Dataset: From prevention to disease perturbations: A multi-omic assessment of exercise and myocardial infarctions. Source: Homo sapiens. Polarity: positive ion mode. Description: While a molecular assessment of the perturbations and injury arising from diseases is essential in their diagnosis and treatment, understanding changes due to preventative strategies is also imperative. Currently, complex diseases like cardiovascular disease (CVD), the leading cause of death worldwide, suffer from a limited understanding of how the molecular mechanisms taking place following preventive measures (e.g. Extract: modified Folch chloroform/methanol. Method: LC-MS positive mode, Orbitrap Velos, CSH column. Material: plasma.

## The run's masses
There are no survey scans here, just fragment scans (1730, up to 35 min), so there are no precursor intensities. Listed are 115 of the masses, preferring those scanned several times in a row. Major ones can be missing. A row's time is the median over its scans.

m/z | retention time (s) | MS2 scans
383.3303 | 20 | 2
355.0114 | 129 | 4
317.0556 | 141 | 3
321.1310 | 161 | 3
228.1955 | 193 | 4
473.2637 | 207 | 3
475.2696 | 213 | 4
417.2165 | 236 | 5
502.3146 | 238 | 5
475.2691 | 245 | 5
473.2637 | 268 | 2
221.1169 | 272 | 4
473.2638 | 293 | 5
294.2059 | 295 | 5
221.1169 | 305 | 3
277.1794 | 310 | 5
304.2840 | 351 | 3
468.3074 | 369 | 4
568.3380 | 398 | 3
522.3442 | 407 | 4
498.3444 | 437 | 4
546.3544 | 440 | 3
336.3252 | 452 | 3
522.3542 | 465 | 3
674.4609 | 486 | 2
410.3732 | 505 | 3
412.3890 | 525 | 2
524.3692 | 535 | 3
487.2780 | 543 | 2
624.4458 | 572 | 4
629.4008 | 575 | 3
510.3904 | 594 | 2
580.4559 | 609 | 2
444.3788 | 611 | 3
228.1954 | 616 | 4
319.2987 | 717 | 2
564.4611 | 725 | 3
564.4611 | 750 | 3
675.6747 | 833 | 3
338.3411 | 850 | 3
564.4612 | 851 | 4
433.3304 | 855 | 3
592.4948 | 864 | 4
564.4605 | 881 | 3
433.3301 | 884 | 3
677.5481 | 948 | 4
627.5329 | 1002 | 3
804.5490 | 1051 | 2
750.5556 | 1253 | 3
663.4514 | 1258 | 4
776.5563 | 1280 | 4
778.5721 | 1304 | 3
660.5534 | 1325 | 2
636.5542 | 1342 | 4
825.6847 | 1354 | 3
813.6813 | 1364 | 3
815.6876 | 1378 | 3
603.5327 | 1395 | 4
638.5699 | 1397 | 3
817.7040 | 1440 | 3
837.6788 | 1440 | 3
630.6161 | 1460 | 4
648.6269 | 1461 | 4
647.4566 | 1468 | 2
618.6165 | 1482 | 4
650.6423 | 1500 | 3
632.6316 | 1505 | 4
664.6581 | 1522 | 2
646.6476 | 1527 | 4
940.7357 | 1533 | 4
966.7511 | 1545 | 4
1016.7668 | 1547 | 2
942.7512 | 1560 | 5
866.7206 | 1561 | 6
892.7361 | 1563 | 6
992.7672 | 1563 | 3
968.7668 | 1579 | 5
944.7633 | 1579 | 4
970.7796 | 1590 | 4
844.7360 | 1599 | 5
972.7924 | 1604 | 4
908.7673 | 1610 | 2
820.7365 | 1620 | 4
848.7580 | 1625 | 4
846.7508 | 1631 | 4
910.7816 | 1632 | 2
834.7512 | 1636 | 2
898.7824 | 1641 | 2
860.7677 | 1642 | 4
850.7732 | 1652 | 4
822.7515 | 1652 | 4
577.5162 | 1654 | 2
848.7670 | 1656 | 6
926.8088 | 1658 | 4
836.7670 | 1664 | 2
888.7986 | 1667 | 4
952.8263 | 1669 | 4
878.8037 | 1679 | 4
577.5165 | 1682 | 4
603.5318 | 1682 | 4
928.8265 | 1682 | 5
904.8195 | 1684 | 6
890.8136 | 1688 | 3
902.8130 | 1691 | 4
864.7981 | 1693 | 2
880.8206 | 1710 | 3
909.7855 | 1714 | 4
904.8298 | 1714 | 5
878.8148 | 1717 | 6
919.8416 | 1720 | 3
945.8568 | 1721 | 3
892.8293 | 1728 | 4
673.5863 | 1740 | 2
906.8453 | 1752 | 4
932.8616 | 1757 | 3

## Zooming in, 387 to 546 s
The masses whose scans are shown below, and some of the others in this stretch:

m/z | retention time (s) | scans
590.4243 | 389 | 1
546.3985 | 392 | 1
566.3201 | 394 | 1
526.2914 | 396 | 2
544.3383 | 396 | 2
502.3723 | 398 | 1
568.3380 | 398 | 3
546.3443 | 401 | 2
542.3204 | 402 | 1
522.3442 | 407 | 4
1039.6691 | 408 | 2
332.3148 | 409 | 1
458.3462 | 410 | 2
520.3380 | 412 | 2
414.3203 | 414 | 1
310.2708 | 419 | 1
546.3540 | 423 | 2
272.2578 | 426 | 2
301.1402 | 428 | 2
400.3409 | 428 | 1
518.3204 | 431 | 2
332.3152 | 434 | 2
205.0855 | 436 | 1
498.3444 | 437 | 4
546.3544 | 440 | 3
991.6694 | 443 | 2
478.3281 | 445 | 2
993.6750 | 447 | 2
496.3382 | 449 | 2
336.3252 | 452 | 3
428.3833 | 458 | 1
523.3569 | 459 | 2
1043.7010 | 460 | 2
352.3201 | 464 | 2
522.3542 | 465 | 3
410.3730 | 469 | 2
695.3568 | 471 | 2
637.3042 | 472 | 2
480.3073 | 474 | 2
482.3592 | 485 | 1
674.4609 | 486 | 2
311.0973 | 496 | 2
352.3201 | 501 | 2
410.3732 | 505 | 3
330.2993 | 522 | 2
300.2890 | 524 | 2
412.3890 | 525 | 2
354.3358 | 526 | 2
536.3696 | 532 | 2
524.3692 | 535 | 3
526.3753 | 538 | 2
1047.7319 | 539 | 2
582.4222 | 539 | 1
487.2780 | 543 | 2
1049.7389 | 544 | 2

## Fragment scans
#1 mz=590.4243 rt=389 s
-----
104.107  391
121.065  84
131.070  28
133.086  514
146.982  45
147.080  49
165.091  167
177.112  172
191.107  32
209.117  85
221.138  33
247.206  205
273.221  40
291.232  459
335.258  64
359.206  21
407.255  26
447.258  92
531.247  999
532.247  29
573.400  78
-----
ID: Composition C31H60NO9+; not identified further. Class: Phenol ethers.
Peaks:
- 121.065 = C8H9O+
- 147.080 = C10H11O+
- 165.091 = C10H13O2+
- 209.117 = C12H17O3+
- 247.206 = C17H27O+
- 291.232 = C19H31O2+
- 447.258 = C22H39O9+
- 573.400 = C31H57O9+ loss of NH3

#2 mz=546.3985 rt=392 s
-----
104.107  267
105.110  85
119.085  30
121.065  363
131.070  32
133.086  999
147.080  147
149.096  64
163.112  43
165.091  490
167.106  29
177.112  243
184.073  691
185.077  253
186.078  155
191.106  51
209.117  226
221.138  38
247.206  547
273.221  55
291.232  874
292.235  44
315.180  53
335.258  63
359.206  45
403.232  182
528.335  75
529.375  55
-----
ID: Small ions: 149.096 C10H13O+, 133.086 C6H13O3+, 121.065 C8H9O+, 104.107 C5H14NO+.

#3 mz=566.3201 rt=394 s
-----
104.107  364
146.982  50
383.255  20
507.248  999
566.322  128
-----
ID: Likely the lipid LPC 20:4 (C28H50NO7P, [M+Na]+).
Peaks:
- 104.107 = C5H14NO+
- 146.982 = C2H5NaO4P+
- 507.248 = C25H41NaO7P+ loss of C3H9N
- 566.322 = C28H50NNaO7P+ (precursor)

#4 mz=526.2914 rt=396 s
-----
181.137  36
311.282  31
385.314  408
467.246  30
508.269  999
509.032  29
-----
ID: Composition C27H45NO7P+; not identified further. A better scan would help confirm this. Some main peaks are unassigned, so the spectrum may be mixed.

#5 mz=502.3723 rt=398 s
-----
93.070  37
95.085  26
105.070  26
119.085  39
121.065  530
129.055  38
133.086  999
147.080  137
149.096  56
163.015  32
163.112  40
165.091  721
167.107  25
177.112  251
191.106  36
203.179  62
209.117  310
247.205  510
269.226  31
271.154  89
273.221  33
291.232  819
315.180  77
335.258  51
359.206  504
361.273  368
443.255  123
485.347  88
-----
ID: Tentatively CCCCCCCCCc1ccc(OCCOCCOCCOCCOCCOCCO)cc1 or a related isomer (C27H48O7, [M+NH4]+). Class: Benzene and substituted derivatives.
Peaks:
- 121.065 = C8H9O+
- 147.080 = C10H11O+
- 149.096 = C10H13O+
- 163.112 = C11H15O+
- 165.091 = C10H13O2+
- 203.179 = C15H23+
- 209.117 = C12H17O3+
- 247.205 = C17H27O+
- 271.154 = C14H23O5+
- 315.180 = C16H27O6+
- 359.206 = C18H31O7+
- 485.347 = C27H49O7+ loss of NH3
Chance of each structure for C27H48O7 [M+NH4]+:
- CCCCCCCCCc1ccc(OCCOCCOCCOCCOCCOCCO)cc1 (37%)
- CCCCCCC(C)(C)c1ccc(OCCOCCOCCOCCOCCOCCO)cc1 (29%)
- CCC(C)CCC(CC)c1ccc(OCCOCCOCCOCCOCCOCCO)cc1 (4%)
- none of these (30%)

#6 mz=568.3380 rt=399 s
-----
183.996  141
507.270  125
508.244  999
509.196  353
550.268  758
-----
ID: Composition C30H51NO7P+; not identified further. A better scan would help confirm this. Some main peaks are unassigned, so the spectrum may be mixed.

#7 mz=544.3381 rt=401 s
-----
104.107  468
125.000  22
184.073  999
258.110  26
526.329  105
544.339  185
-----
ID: Appears at about the same time as scan 3, and the two masses fit one molecule, C28H50NO7P, as [M+Na]+ there and [M+H]+ here. LPC 20:4, C28H50NO7P, [M+H]+; lysophosphatidylcholine by its class-specific fragments.
Peaks:
- 104.107 = C5H14NO+
- 184.073 = C5H15NO4P+
- 526.329 = C28H49NO6P+ loss of H2O
- 544.339 = C28H51NO7P+ (precursor)

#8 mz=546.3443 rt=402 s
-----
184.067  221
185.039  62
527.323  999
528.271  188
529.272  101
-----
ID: Composition C28H51NO7P+; not identified further. What was isolated is the M+2 isotope of that ion.

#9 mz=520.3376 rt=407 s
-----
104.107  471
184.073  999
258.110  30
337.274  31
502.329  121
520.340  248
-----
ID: Fragments are those of a lysophosphatidylcholine. Mass fits LPC 18:2, C26H50NO7P, as [M+H]+.
Peaks:
- 104.107 = C5H14NO+
- 184.073 = C5H15NO4P+
- 502.329 = C26H49NO6P+ loss of H2O
- 520.340 = C26H51NO7P+ (precursor)

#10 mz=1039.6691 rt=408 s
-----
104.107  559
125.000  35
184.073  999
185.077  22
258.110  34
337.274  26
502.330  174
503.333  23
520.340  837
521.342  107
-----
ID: Comes out with scan 9, and together they fit one molecule, C26H50NO7P, as [M+H]+ there and [2M+H]+ here. So this ion is probably C52H101N2O14P2+.
Peaks:
- 104.107 = C5H14NO+
- 184.073 = C5H15NO4P+

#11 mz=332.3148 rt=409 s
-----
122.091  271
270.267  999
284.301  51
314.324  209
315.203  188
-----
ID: Best ion formula, uncertain: C19H42NO3+. A better scan would help confirm this.

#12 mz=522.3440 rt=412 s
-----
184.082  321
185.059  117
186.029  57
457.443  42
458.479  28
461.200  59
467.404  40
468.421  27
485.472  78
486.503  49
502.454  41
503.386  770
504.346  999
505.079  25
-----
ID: Best ion formula, uncertain: C26H51NO7P+. What was isolated is the M+2 isotope of that ion.

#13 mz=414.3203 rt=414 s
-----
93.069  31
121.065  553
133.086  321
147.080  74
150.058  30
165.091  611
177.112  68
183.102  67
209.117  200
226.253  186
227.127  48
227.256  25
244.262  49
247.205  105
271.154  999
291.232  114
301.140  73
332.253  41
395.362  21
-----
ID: Ion C23H44NO5+, likely [M+NH4]+ of C23H40O5; structure open.
Peaks:
- 121.065 = C8H9O+
- 147.080 = C10H11O+
- 165.091 = C10H13O2+
- 183.102 = C10H15O3+
- 209.117 = C12H17O3+
- 226.253 = C15H32N+
- 227.127 = C12H19O4+
- 244.262 = C15H34NO+
- 271.154 = C14H23O5+

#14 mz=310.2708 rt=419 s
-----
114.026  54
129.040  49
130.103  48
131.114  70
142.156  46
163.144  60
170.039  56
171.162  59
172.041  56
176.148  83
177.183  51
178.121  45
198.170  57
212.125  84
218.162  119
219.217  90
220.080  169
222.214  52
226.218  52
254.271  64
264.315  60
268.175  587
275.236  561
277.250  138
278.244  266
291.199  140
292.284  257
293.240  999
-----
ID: Best ion formula, uncertain: C17H37NNaO2+. This ion alone may not settle the call.

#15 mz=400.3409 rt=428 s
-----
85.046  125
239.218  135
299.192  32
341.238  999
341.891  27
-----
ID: Best ion formula, uncertain: C23H46NO4+. A better scan would help confirm this. Some main peaks are unassigned, so the spectrum may be mixed.

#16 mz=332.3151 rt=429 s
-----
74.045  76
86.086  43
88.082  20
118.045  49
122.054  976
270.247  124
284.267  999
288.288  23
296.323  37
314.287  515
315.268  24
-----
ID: Best ion formula, uncertain: C19H42NO3+. A better scan would help confirm this. Some main peaks are unassigned, so the spectrum may be mixed.

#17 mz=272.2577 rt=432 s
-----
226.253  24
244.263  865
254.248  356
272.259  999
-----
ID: Ion C16H34NO2+, likely [M+H]+ of C16H33NO2; structure open.
Peaks:
- 244.263 = C15H34NO+ loss of CO
- 254.248 = C16H32NO+ loss of H2O
- 272.259 = C16H34NO2+ (precursor)

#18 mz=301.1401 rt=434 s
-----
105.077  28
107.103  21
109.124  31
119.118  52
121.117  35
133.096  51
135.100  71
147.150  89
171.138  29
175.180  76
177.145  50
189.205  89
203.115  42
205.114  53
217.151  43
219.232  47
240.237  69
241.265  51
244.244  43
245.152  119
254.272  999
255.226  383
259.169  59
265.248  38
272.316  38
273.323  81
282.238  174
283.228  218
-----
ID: Best ion formula, uncertain: C16H22NaO4+. A better scan would help confirm this.

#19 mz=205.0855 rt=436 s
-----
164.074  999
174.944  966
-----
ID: Best ion formula, uncertain: C12H13O3+. A better scan would help confirm this.

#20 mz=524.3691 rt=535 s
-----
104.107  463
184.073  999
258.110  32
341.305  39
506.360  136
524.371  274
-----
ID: LPC 18:0, C26H54NO7P, [M+H]+; lysophosphatidylcholine by its class-specific fragments.
Peaks:
- 104.107 = C5H14NO+
- 184.073 = C5H15NO4P+
- 506.360 = C26H53NO6P+ loss of H2O
- 524.371 = C26H55NO7P+ (precursor)

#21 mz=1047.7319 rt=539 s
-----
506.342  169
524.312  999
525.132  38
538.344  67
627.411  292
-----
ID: Comes out with scan 20, and together they fit one molecule, C26H54NO7P, as [M+H]+ there and [2M+H]+ here. So this ion is probably C52H109N2O14P2+.

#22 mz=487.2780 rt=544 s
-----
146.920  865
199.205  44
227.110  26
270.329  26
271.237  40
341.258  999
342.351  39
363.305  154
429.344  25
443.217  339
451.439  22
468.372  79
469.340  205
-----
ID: Ion C23H45NaO7P+, likely [M+Na]+ of C23H45O7P; structure open. Class: Glycerophospholipids. A better scan would help confirm this.
Peaks:
- 199.205 = C13H27O+
- 443.217 = C20H37NaO7P+ loss of C3H8
Chance of each structure for C23H45O7P [M+Na]+:
- CCCCCCCCCCCCCCCCCC(=O)OCC(O)COP1(=O)OCCO1 (in silico) (15%)
- none of these (85%)

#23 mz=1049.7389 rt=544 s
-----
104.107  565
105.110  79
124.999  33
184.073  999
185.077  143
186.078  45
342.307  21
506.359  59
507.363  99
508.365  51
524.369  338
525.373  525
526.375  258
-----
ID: Best ion formula, uncertain: C52H109N2O14P2+. What was isolated is the M+2 isotope of that ion.

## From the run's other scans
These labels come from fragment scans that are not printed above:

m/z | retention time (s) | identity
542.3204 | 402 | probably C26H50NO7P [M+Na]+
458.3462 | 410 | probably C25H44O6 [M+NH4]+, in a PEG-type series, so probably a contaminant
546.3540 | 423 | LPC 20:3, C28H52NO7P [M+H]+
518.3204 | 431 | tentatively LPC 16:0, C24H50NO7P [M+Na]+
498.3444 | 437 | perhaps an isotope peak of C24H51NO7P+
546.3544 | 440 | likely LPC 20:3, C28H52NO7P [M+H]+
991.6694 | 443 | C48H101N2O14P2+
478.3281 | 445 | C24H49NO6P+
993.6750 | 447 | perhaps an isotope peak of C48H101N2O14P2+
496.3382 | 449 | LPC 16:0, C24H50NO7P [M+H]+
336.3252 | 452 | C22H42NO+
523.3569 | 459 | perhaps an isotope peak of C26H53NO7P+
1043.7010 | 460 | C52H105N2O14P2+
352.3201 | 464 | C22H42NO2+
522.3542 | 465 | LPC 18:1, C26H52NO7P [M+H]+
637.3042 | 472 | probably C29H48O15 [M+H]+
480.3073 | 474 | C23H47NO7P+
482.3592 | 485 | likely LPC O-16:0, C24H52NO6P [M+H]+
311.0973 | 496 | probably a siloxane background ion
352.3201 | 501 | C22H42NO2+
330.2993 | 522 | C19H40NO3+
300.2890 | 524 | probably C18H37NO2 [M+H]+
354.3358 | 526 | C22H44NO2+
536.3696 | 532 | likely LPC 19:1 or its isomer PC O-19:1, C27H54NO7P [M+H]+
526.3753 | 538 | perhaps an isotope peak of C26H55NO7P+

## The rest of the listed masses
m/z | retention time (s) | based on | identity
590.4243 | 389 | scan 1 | C31H60NO9+, in a PEG-type series, so probably a contaminant
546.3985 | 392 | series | probably a PEG-type polymer or detergent, in a series with steps of C2H4O
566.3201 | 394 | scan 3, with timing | probably [M+Na]+ of the molecule that gives 544.3383 (LPC 20:4)
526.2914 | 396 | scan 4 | probably C27H45NO7P+ (the spectrum may be mixed)
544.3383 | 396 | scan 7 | LPC 20:4, C28H50NO7P [M+H]+
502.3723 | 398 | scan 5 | tentatively CCCCCCCCCc1ccc(OCCOCCOCCOCCOCCOCCO)cc1 or an isomer, C27H48O7 [M+NH4]+, usually a lab contaminant
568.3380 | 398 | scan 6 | probably C30H51NO7P+ (the spectrum may be mixed)
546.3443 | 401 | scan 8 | perhaps an isotope peak of C28H51NO7P+
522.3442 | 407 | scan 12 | perhaps an isotope peak of C26H51NO7P+
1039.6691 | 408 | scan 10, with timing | probably [2M+H]+ of the molecule that gives 520.3380 (LPC 18:2)
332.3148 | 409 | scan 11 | tentatively C19H42NO3+
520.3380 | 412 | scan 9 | LPC 18:2, C26H50NO7P [M+H]+
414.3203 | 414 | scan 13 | probably C23H40O5 [M+NH4]+, in a PEG-type series, so probably a contaminant
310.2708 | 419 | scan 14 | tentatively C17H37NNaO2+
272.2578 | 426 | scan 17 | probably C16H33NO2 [M+H]+
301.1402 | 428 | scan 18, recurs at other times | tentatively C16H22NaO4+ (perhaps background, or a peak's tail)
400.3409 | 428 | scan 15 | tentatively C23H46NO4+ (the spectrum may be mixed)
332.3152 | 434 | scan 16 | tentatively C19H42NO3+ (the spectrum may be mixed)
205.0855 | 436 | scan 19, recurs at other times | tentatively C12H13O3+ (perhaps background, or a peak's tail)
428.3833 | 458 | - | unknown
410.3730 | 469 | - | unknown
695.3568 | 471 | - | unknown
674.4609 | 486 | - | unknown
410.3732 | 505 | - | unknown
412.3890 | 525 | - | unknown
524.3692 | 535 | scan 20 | LPC 18:0, C26H54NO7P [M+H]+
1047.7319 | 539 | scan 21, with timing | probably [2M+H]+ of the molecule that gives 524.3692 (LPC 18:0)
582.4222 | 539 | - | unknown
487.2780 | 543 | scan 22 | probably C23H45O7P [M+Na]+
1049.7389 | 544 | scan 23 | perhaps an isotope peak of C52H109N2O14P2+

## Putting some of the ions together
- At 396 s, 2 masses probably come from one molecule, LPC 20:4 (C28H50NO7P): 544.3383 [M+H]+ and 566.3201 [M+Na]+.
- At 412 s, 2 masses probably come from one molecule, LPC 18:2 (C26H50NO7P): 520.3380 [M+H]+ and 1039.6691 [2M+H]+.
- At 535 s, 2 masses probably come from one molecule, LPC 18:0 (C26H54NO7P): 524.3692 [M+H]+ and 1047.7319 [2M+H]+.